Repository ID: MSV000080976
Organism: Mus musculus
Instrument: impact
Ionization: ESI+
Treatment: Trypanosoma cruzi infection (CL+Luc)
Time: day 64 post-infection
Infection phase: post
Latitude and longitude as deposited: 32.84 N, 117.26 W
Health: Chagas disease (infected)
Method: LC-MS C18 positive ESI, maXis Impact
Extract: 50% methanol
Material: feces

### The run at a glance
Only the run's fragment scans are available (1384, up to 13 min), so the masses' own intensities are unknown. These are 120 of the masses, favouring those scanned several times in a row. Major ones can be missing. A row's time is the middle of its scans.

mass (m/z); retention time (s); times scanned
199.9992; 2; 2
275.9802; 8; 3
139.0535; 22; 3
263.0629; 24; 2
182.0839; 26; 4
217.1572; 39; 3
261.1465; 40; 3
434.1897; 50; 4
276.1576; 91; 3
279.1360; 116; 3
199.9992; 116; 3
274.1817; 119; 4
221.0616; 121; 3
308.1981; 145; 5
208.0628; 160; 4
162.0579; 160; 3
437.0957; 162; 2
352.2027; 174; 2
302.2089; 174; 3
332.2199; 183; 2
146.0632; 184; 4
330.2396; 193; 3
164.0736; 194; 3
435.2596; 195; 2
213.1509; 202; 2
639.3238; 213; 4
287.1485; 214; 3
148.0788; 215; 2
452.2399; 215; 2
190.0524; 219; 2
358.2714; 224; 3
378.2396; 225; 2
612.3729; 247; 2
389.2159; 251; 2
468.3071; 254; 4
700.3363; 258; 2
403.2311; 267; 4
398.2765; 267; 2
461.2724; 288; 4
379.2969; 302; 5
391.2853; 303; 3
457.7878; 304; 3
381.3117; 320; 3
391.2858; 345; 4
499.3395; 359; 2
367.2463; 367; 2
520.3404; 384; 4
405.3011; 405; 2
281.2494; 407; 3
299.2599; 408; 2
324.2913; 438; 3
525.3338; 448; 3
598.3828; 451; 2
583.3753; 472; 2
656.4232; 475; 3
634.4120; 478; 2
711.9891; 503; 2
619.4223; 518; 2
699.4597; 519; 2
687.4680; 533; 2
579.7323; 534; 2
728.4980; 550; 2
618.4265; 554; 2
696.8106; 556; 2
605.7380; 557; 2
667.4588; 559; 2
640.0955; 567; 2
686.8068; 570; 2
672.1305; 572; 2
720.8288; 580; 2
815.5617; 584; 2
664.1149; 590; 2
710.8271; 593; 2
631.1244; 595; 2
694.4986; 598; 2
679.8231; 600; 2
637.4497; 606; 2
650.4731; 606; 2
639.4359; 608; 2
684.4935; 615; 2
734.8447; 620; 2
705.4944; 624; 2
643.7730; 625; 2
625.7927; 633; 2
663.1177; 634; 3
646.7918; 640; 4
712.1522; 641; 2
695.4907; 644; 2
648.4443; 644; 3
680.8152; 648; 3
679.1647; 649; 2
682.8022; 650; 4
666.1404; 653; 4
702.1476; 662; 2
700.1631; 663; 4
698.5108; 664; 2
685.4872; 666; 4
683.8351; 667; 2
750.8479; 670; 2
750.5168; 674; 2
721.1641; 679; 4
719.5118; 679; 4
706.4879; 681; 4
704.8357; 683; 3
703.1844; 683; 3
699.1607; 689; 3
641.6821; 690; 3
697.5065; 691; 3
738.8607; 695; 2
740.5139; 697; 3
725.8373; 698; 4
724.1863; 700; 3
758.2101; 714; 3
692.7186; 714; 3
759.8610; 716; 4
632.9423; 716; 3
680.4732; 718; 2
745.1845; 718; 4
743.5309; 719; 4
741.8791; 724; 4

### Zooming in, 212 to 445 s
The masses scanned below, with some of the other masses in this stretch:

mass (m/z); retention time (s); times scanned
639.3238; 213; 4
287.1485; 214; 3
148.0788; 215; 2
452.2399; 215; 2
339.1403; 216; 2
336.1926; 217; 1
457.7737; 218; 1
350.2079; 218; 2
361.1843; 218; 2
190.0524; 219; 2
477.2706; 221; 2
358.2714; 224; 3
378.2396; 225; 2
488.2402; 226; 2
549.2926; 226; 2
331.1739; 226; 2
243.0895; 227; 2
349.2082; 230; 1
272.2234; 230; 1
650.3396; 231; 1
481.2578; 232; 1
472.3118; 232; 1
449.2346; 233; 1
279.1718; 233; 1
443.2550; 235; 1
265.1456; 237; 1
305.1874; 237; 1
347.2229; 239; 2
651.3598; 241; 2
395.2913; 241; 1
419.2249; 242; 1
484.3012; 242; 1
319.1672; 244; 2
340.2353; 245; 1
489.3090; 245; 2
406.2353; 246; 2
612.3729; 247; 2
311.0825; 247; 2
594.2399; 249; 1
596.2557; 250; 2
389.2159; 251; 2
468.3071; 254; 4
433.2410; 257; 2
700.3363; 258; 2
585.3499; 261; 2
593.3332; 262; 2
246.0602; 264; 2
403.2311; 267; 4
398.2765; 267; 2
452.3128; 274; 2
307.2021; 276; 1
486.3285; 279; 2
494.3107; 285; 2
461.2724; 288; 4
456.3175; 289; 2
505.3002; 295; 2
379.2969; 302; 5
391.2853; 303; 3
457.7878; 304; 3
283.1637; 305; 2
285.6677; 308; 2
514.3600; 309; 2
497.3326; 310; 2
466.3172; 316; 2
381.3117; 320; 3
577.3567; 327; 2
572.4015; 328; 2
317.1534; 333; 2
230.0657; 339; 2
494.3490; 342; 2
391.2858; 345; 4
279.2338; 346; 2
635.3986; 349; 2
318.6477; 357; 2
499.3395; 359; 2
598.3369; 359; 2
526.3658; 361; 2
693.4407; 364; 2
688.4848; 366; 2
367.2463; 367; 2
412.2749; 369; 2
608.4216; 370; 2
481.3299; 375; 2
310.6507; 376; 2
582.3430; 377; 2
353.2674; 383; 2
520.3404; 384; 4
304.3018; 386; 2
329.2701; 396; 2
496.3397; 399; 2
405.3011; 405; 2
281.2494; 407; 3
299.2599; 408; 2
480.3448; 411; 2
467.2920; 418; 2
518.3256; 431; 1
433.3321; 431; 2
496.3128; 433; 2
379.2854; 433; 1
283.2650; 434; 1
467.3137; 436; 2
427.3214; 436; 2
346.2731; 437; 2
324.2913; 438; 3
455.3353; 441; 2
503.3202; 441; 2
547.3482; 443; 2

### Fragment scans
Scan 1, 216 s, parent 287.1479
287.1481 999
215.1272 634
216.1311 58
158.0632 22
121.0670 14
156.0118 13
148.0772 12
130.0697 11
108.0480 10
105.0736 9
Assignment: Ion C12H24NaO6+, likely [M+Na]+ of C12H24O6; structure open. Confidence 0.79. Likely class: Carboxylic acids and derivatives. A better scan would help confirm this.
Ranked candidates for C12H24O6 [M+Na]+: 3-[2-[2-(2-propoxyethoxy)ethoxy]ethoxy]propanoic acid, CCCOCCOCCOCCOCCC(=O)O (0.35); something else (0.65)
Assigned peaks: m/z 287.1481 C12H24NaO6+ (precursor); m/z 215.1272 C9H20NaO4+ loss of C3H4O2

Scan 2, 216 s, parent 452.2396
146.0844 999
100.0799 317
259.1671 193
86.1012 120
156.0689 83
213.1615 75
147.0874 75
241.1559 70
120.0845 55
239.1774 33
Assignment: Ion C22H34N3O7+, likely [M+H]+ of C22H33N3O7; structure open. Confidence 0.89.
Assigned peaks: m/z 259.1671 C12H23N2O4+ loss of C10H11NO3; m/z 241.1559 C12H21N2O3+; m/z 213.1615 C11H21N2O2+

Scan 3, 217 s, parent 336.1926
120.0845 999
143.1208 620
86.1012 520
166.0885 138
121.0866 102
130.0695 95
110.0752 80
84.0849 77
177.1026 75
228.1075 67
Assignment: Ion formula C17H26N3O4+; adduct and structure open. Some main peaks are unassigned, so the spectrum may be mixed.

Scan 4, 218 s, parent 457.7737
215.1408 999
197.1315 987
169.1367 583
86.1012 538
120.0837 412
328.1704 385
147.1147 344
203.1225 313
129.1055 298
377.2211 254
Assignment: Formula: undetermined. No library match.

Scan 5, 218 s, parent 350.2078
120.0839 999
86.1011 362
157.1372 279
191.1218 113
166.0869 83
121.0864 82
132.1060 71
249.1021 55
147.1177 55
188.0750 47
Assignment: Ion formula C18H28N3O4+; adduct and structure open. A better scan would help confirm this. Some main peaks are unassigned, so the spectrum may be mixed.

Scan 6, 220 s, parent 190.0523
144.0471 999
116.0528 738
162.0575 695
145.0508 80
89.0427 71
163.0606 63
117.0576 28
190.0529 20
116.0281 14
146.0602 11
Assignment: Tentatively Kynurenic acid, O=C(O)c1cc(=O)c2ccccc2[nH]1 (C10H7NO3, [M+H]+). Confidence 0.60.
Ranked candidates for C10H7NO3 [M+H]+: Kynurenic acid, O=C(O)c1cc(=O)c2ccccc2[nH]1 (0.60); 8-hydroxy-2-quinolinecarboxylic acid, O=C(O)c1ccc2cccc(O)c2n1 (0.05); something else (0.35)
Assigned peaks: m/z 190.0529 C10H8NO3+ (precursor); m/z 162.0575 C9H8NO2+ loss of CO; m/z 144.0471 C9H6NO+ loss of CH2O2

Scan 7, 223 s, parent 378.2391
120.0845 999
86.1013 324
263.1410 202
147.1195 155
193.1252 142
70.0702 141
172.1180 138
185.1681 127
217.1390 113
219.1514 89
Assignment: Tentative composition C20H32N3O4+. Some main peaks are unassigned, so the spectrum may be mixed.

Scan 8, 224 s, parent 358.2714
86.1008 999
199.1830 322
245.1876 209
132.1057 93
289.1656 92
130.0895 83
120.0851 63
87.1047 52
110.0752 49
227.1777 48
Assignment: Tentative composition C18H36N3O4+. Some main peaks are unassigned, so the spectrum may be mixed.

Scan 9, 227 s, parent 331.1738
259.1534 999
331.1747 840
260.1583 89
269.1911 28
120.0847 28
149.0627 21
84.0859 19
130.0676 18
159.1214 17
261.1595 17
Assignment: Ranked ion formulas (unconfirmed): C20H27O2S+ 0.63. If right, neutral C20H26O2S, [M+H]+. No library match.

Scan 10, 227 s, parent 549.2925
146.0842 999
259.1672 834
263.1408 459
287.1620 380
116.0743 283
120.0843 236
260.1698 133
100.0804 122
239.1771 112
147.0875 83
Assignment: Tentative composition C27H41N4O8+. Confidence 0.63.
Assigned peaks: m/z 287.1620 C13H23N2O5+; m/z 263.1408 C14H19N2O3+; m/z 259.1672 C12H23N2O4+; m/z 239.1771 C13H23N2O2+

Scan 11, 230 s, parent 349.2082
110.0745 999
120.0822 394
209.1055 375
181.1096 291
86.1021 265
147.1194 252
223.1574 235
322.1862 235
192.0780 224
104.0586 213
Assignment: Formula: undetermined. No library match.

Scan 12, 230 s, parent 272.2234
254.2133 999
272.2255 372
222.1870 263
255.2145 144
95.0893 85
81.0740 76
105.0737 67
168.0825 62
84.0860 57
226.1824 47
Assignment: Tentative composition C15H30NO3+. A better scan would help confirm this. Confidence 0.70.
Assigned peaks: m/z 272.2255 C15H30NO3+ (precursor); m/z 254.2133 C15H28NO2+ loss of H2O; m/z 226.1824 C13H24NO2+ loss of C2H6O; m/z 222.1870 C14H24NO+

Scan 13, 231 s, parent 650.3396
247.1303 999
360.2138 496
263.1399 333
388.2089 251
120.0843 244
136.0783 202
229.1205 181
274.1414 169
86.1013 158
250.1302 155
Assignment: Ion C31H48N5O10+, likely [M+H]+ of C31H47N5O10; structure open. Confidence 0.78. Likely class: Carboxylic acids and derivatives.
Assigned peaks: m/z 274.1414 C11H20N3O5+; m/z 247.1303 C10H19N2O5+; m/z 229.1205 C10H17N2O4+; m/z 136.0783 C8H10NO+

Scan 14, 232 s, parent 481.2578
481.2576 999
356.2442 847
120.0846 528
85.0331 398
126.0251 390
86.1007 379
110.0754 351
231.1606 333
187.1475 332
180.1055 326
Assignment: Ion C21H41N2O8S+, likely [M+H]+ of C21H40N2O8S; structure open. A better scan would help confirm this. Confidence 0.85.
Ranked candidates for C21H40N2O8S [M+H]+: C[N+](C)(C)CC(CC(=O)[O-])OC(=O)CCCCCCCCCCC(=O)NCCS(=O)(=O)O (in silico) (0.18); something else (0.82)
Assigned peaks: m/z 481.2576 C21H41N2O8S+ (precursor); m/z 356.2442 C19H34NO5+ loss of C2H7NO3S; m/z 231.1606 C12H23O4+; m/z 187.1475 C9H19N2O2+; m/z 180.1055 C7H18NO2S+; m/z 120.0846 C5H14NS+

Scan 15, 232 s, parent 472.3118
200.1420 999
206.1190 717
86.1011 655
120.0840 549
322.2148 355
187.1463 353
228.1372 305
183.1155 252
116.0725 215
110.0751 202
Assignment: Ion C22H42N5O6+, likely [M+H]+ of C22H41N5O6; structure open. Confidence 0.74.
Assigned peaks: m/z 228.1372 C10H18N3O3+; m/z 206.1190 C12H16NO2+; m/z 200.1420 C9H18N3O2+; m/z 187.1463 C9H19N2O2+; m/z 183.1155 C9H15N2O2+; m/z 116.0725 C5H10NO2+

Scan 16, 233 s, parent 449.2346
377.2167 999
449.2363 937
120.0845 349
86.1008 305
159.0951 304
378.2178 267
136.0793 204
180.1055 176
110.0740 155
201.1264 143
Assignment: Formula: undetermined. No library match.

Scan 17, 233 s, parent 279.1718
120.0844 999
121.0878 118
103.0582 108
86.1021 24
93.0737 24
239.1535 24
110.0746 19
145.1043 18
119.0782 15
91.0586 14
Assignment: Tentative composition C15H23N2O3+. A better scan would help confirm this. Some main peaks are unassigned, so the spectrum may be mixed.

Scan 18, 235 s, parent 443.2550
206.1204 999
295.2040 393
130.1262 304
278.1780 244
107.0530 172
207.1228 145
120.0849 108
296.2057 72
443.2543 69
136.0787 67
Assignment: Ion C25H35N2O5+, likely [M+H]+ of C25H34N2O5; structure open. Confidence 0.78.
Ranked candidates for C25H34N2O5 [M+H]+: O=C(CCc1ccc(O)cc1)NCCCN(CCCCO)C(=O)CCc1ccc(O)cc1 (in silico) (0.18); something else (0.82)
Assigned peaks: m/z 295.2040 C16H27N2O3+ loss of C9H8O2; m/z 278.1780 C16H24NO3+ loss of C9H11NO2; m/z 206.1204 C12H16NO2+

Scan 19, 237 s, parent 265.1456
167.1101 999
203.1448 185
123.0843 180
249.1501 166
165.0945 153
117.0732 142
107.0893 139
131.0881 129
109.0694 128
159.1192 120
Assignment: Formula: undetermined. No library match.

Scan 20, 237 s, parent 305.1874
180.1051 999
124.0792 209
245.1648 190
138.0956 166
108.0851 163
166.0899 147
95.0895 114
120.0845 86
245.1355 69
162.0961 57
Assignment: Ranked ion formulas (unconfirmed): C17H25N2O3+ 0.11. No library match.

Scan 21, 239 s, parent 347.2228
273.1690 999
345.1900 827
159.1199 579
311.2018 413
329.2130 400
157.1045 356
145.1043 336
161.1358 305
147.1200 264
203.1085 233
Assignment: Ion formula C21H31O4+; adduct and structure open.

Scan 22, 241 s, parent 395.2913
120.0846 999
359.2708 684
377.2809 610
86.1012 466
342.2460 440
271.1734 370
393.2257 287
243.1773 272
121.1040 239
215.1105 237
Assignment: Ion C22H39N2O4+, likely [M+H]+ of C22H38N2O4; structure open. Some main peaks are unassigned, so the spectrum may be mixed.

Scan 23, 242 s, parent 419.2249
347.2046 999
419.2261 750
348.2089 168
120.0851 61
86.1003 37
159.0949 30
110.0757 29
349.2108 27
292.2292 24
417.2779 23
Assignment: Ion C18H36NaO9+, likely [M+Na]+ of C18H36O9; structure open. Confidence 0.86. Likely class: Carboxylic acids and derivatives.
Ranked candidates for C18H36O9 [M+Na]+: CCCOCCOCCOCCOCCOCCOCCOCCC(=O)O (0.06); O=C(O)CCOCCCOCCCOCCCOCCCOCC(O)CO (in silico) (0.04); CC(C)OCCOCCOCCOCCOCCOCCOCCC(=O)O (0.04); COCCOCCOCCOCCOCCCOCCCOCCC(=O)O (in silico) (0.03); something else (0.83)
Assigned peaks: m/z 419.2261 C18H36NaO9+ (precursor); m/z 347.2046 C15H32NaO7+ loss of C3H4O2

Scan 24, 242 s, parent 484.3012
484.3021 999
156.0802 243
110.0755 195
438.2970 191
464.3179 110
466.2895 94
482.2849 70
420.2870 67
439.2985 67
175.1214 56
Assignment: Neutral losses: CH2O2 to 438.2970, CH2O2 + H2O to 420.2870. Formula: undetermined. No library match.

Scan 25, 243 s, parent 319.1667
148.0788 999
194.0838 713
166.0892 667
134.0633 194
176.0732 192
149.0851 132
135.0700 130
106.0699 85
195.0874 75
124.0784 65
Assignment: Ion C17H23N2O4+, likely [M+H]+ of C17H22N2O4; structure open. Confidence 0.89.
Assigned peaks: m/z 194.0838 C10H12NO3+ loss of C7H11NO; m/z 176.0732 C10H10NO2+ loss of C7H13NO2; m/z 166.0892 C9H12NO2+ loss of C8H11NO2; m/z 124.0784 C7H10NO+ loss of C10H13NO3

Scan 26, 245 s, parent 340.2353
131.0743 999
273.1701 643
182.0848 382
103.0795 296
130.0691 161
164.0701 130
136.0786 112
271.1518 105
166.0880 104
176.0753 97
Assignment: Tentative composition C15H34NO7+. Another ion of the same compound would help confirm this. Confidence 0.82.
Assigned peaks: m/z 273.1701 C14H25O5+; m/z 166.0880 C9H12NO2+

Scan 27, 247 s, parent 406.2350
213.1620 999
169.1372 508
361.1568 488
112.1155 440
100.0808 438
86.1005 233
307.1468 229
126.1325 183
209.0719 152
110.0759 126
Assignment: Tentative composition C21H32N3O5+. A better scan would help confirm this. Some main peaks are unassigned, so the spectrum may be mixed.

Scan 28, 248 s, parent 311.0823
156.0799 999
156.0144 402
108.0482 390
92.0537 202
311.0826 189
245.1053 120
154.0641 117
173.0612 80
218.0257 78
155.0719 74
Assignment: Likely Sulfadimethoxine, COc1cc(NS(=O)(=O)c2ccc(N)cc2)nc(OC)n1 (C12H14N4O4S, [M+H]+). Confidence 0.79. Likely class: Benzene and substituted derivatives.
Ranked candidates for C12H14N4O4S [M+H]+: Sulfadimethoxine, COc1cc(NS(=O)(=O)c2ccc(N)cc2)nc(OC)n1 (0.79); sulphamoprine, COc1cc(OC)nc(NS(=O)(=O)c2ccc(N)cc2)n1 (0.09); Sulfadoxine, COc1ncnc(NS(=O)(=O)c2ccc(N)cc2)c1OC (0.05); something else (0.07)
Assigned peaks: m/z 311.0826 C12H15N4O4S+ (precursor); m/z 245.1053 C12H13N4O2+ loss of H2O2S; m/z 218.0257 C6H8N3O4S+ (piece *S(=O)(=O)Nc1cc(OC)nc(OC)n1); m/z 156.0144 C6H6NO2S+ (piece *S(=O)(=O)c1ccc(N)cc1); m/z 155.0719 C8H11O3+ loss of C4H4N4OS; m/z 108.0482 C3H10NOS+; m/z 92.0537 C3H10NS+

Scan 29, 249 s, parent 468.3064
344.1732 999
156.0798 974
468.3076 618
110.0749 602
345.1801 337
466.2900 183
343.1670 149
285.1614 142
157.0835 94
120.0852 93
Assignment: Tentative composition C24H42N3O6+. A better scan would help confirm this. Confidence 0.64.

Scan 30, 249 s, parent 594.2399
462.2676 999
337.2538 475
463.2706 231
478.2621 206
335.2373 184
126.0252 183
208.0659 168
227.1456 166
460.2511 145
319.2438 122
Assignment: Tentative composition C26H44NO10S2+. Confidence 0.64. Likely class: Steroids and steroid derivatives.
Assigned peaks: m/z 337.2538 C24H33O+; m/z 335.2373 C24H31O+; m/z 319.2438 C24H31+; m/z 227.1456 C16H19O+; m/z 208.0659 C7H14NO4S+

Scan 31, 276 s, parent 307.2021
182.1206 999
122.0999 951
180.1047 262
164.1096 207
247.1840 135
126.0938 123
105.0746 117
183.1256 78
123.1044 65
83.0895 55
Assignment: Tentative composition C17H27N2O3+. Confidence 0.51.
Assigned peaks: m/z 247.1840 C15H23N2O+ loss of C2H4O2; m/z 182.1206 C10H16NO2+ loss of C7H11NO; m/z 180.1047 C10H14NO2+ loss of C7H13NO; m/z 164.1096 C10H14NO+ loss of C7H13NO2; m/z 126.0938 C7H12NO+ loss of C10H15NO2

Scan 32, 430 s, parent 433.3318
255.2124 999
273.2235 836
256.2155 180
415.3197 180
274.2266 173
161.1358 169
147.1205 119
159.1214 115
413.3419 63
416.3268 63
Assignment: Tentative composition C27H45O4+. A better scan would help confirm this. Confidence 0.80.
Ranked candidates for C27H44O4 [M+H]+: CC1COC(C2(O)OC3CC4C5CCC6CC(O)CCC6(C)C5CCC4(C)C3C2C)C1 (0.15); CC1COC2(OC3CC4C5CCC6CC(O)CCC6(C)C5CCC4(C)C3C2C)C(O)C1 (0.03); Barbourgenin, CC1C2C(CC3C4CCC5CC(O)CCC5(C)C4CCC32C)OC12CCC(CO)CO2 (0.03); something else (0.79)
Assigned peaks: m/z 273.2235 C19H29O+ loss of C8H16O3; m/z 255.2124 C19H27+ loss of C8H18O4

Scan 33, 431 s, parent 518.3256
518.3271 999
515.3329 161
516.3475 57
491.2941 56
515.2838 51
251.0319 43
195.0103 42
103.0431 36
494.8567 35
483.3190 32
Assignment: Tentative composition C26H49NO7P+. A better scan would help confirm this.

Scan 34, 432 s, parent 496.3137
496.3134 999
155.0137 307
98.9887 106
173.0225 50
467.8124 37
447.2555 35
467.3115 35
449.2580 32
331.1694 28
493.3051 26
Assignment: Tentative composition C24H48O8P+. What was isolated is the M+1 isotope of that ion. Confidence 0.52.

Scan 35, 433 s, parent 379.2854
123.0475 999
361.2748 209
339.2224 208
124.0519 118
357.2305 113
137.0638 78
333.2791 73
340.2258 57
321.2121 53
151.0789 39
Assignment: Ion C23H39O4+, likely [M+H]+ of C23H38O4; structure open. Some main peaks are unassigned, so the spectrum may be mixed.

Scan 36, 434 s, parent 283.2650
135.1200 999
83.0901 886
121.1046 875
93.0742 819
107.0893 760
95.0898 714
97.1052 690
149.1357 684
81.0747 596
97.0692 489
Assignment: Formula: undetermined. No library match.

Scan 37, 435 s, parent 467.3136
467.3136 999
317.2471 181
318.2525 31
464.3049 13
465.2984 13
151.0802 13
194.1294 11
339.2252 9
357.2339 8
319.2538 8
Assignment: Tentative composition C28H44NaO4+. A better scan would help confirm this. Confidence 0.79.
Assigned peaks: m/z 467.3136 C28H44NaO4+ (precursor); m/z 317.2471 C19H34NaO2+ loss of C9H10O2

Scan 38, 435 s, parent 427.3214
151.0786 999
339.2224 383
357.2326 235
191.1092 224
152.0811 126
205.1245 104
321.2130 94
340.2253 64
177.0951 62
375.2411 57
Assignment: Ion C28H43O3+, likely [M+H]+ of C28H42O3; structure open. Some main peaks are unassigned, so the spectrum may be mixed.

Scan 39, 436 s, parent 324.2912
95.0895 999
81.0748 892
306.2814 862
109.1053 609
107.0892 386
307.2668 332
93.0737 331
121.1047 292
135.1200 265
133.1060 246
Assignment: Tentative composition C20H38NO2+. A better scan would help confirm this. Some main peaks are unassigned, so the spectrum may be mixed.

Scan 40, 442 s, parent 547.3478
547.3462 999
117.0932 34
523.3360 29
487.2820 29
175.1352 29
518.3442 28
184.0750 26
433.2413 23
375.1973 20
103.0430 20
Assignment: Formula: undetermined. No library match.

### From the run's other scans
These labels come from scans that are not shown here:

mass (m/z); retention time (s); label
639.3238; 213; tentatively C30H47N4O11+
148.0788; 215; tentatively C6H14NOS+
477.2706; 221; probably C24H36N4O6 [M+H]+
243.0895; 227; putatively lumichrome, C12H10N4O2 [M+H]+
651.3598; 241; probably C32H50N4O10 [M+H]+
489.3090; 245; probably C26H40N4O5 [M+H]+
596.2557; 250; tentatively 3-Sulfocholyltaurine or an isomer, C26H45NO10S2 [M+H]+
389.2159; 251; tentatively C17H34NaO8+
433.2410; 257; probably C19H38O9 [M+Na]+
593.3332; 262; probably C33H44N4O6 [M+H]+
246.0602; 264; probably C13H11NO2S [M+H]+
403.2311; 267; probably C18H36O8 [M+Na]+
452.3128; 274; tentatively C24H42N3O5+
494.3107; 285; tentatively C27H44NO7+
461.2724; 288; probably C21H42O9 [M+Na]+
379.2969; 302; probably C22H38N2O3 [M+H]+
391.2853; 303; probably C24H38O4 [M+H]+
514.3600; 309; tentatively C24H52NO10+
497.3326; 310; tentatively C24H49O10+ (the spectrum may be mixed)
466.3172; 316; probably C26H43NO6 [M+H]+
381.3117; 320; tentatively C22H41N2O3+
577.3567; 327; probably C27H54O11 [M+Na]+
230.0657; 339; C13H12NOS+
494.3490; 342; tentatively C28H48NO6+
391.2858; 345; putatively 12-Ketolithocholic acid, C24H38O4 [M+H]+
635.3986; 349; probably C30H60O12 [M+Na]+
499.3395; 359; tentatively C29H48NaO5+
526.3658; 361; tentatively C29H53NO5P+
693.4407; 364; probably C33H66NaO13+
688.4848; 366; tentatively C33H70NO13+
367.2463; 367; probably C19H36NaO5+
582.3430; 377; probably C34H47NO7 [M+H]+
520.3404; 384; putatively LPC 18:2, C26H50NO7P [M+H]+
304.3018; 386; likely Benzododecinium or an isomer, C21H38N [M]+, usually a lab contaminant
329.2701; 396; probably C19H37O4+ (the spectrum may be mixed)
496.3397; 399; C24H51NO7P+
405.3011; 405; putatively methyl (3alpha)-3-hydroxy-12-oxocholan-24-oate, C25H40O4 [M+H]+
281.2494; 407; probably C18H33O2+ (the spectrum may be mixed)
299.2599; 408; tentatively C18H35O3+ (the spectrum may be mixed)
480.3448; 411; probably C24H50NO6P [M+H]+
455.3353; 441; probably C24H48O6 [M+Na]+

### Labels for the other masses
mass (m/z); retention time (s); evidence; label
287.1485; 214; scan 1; probably C12H24O6 [M+Na]+
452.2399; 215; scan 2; probably C22H33N3O7 [M+H]+
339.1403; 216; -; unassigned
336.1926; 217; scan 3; probably C17H26N3O4+ (the spectrum may be mixed)
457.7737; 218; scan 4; unassigned
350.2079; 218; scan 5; probably C18H28N3O4+ (the spectrum may be mixed)
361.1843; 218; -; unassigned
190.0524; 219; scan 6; tentatively Kynurenic acid, C10H7NO3 [M+H]+
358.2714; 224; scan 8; tentatively C18H36N3O4+ (the spectrum may be mixed)
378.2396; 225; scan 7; tentatively C20H32N3O4+ (the spectrum may be mixed)
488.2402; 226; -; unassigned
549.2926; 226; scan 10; tentatively C27H41N4O8+
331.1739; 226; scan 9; unassigned
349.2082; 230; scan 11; unassigned
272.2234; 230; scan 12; tentatively C15H30NO3+
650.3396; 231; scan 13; probably C31H47N5O10 [M+H]+
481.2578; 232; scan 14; probably C21H40N2O8S [M+H]+
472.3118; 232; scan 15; probably C22H41N5O6 [M+H]+
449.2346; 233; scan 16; unassigned
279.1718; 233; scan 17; tentatively C15H23N2O3+ (the spectrum may be mixed)
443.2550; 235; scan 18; probably C25H34N2O5 [M+H]+
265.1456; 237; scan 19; unassigned
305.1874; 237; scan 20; unassigned
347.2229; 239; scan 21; probably C21H31O4+
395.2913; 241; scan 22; probably C22H38N2O4 [M+H]+ (the spectrum may be mixed)
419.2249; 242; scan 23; probably C18H36O9 [M+Na]+
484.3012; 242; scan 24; unassigned
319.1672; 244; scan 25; probably C17H22N2O4 [M+H]+
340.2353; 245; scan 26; tentatively C15H34NO7+
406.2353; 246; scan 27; tentatively C21H32N3O5+ (the spectrum may be mixed)
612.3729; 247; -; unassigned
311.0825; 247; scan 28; likely Sulfadimethoxine, C12H14N4O4S [M+H]+, often an added standard
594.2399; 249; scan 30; tentatively C26H44NO10S2+
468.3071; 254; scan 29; tentatively C24H42N3O6+
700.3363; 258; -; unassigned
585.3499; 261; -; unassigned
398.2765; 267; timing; probably [M+NH4]+ of the molecule that gives 403.2311 (C18H36O8)
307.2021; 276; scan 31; tentatively C17H27N2O3+
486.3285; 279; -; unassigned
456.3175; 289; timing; probably [M+NH4]+ of the molecule that gives 461.2724 (C21H42O9)
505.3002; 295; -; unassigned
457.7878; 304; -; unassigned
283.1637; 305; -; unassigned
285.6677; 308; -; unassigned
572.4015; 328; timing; probably [M+NH4]+ of the molecule that gives 577.3567 (C27H54O11)
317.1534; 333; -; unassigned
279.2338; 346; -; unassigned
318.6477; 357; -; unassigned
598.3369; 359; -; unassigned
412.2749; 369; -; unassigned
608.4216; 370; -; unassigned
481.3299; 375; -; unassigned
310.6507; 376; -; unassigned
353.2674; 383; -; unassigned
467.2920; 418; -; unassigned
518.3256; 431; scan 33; tentatively C26H49NO7P+
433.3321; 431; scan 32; tentatively C27H45O4+
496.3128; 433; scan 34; perhaps an isotope peak of C24H48O8P+
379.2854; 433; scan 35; probably C23H38O4 [M+H]+ (the spectrum may be mixed)
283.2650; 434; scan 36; unassigned
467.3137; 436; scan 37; tentatively C28H44NaO4+
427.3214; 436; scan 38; probably C28H42O3 [M+H]+ (the spectrum may be mixed)
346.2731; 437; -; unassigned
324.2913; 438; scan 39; tentatively C20H38NO2+ (the spectrum may be mixed)
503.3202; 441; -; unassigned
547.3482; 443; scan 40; unassigned

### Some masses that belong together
- At 267 s, 2 masses probably come from one molecule, C18H36O8: 403.2311 [M+Na]+ and 398.2765 [M+NH4]+.
- At 288 s, 2 masses probably come from one molecule, C21H42O9: 461.2724 [M+Na]+ and 456.3175 [M+NH4]+.
- At 327 s, 2 masses probably come from one molecule, C27H54O11: 577.3567 [M+Na]+ and 572.4015 [M+NH4]+.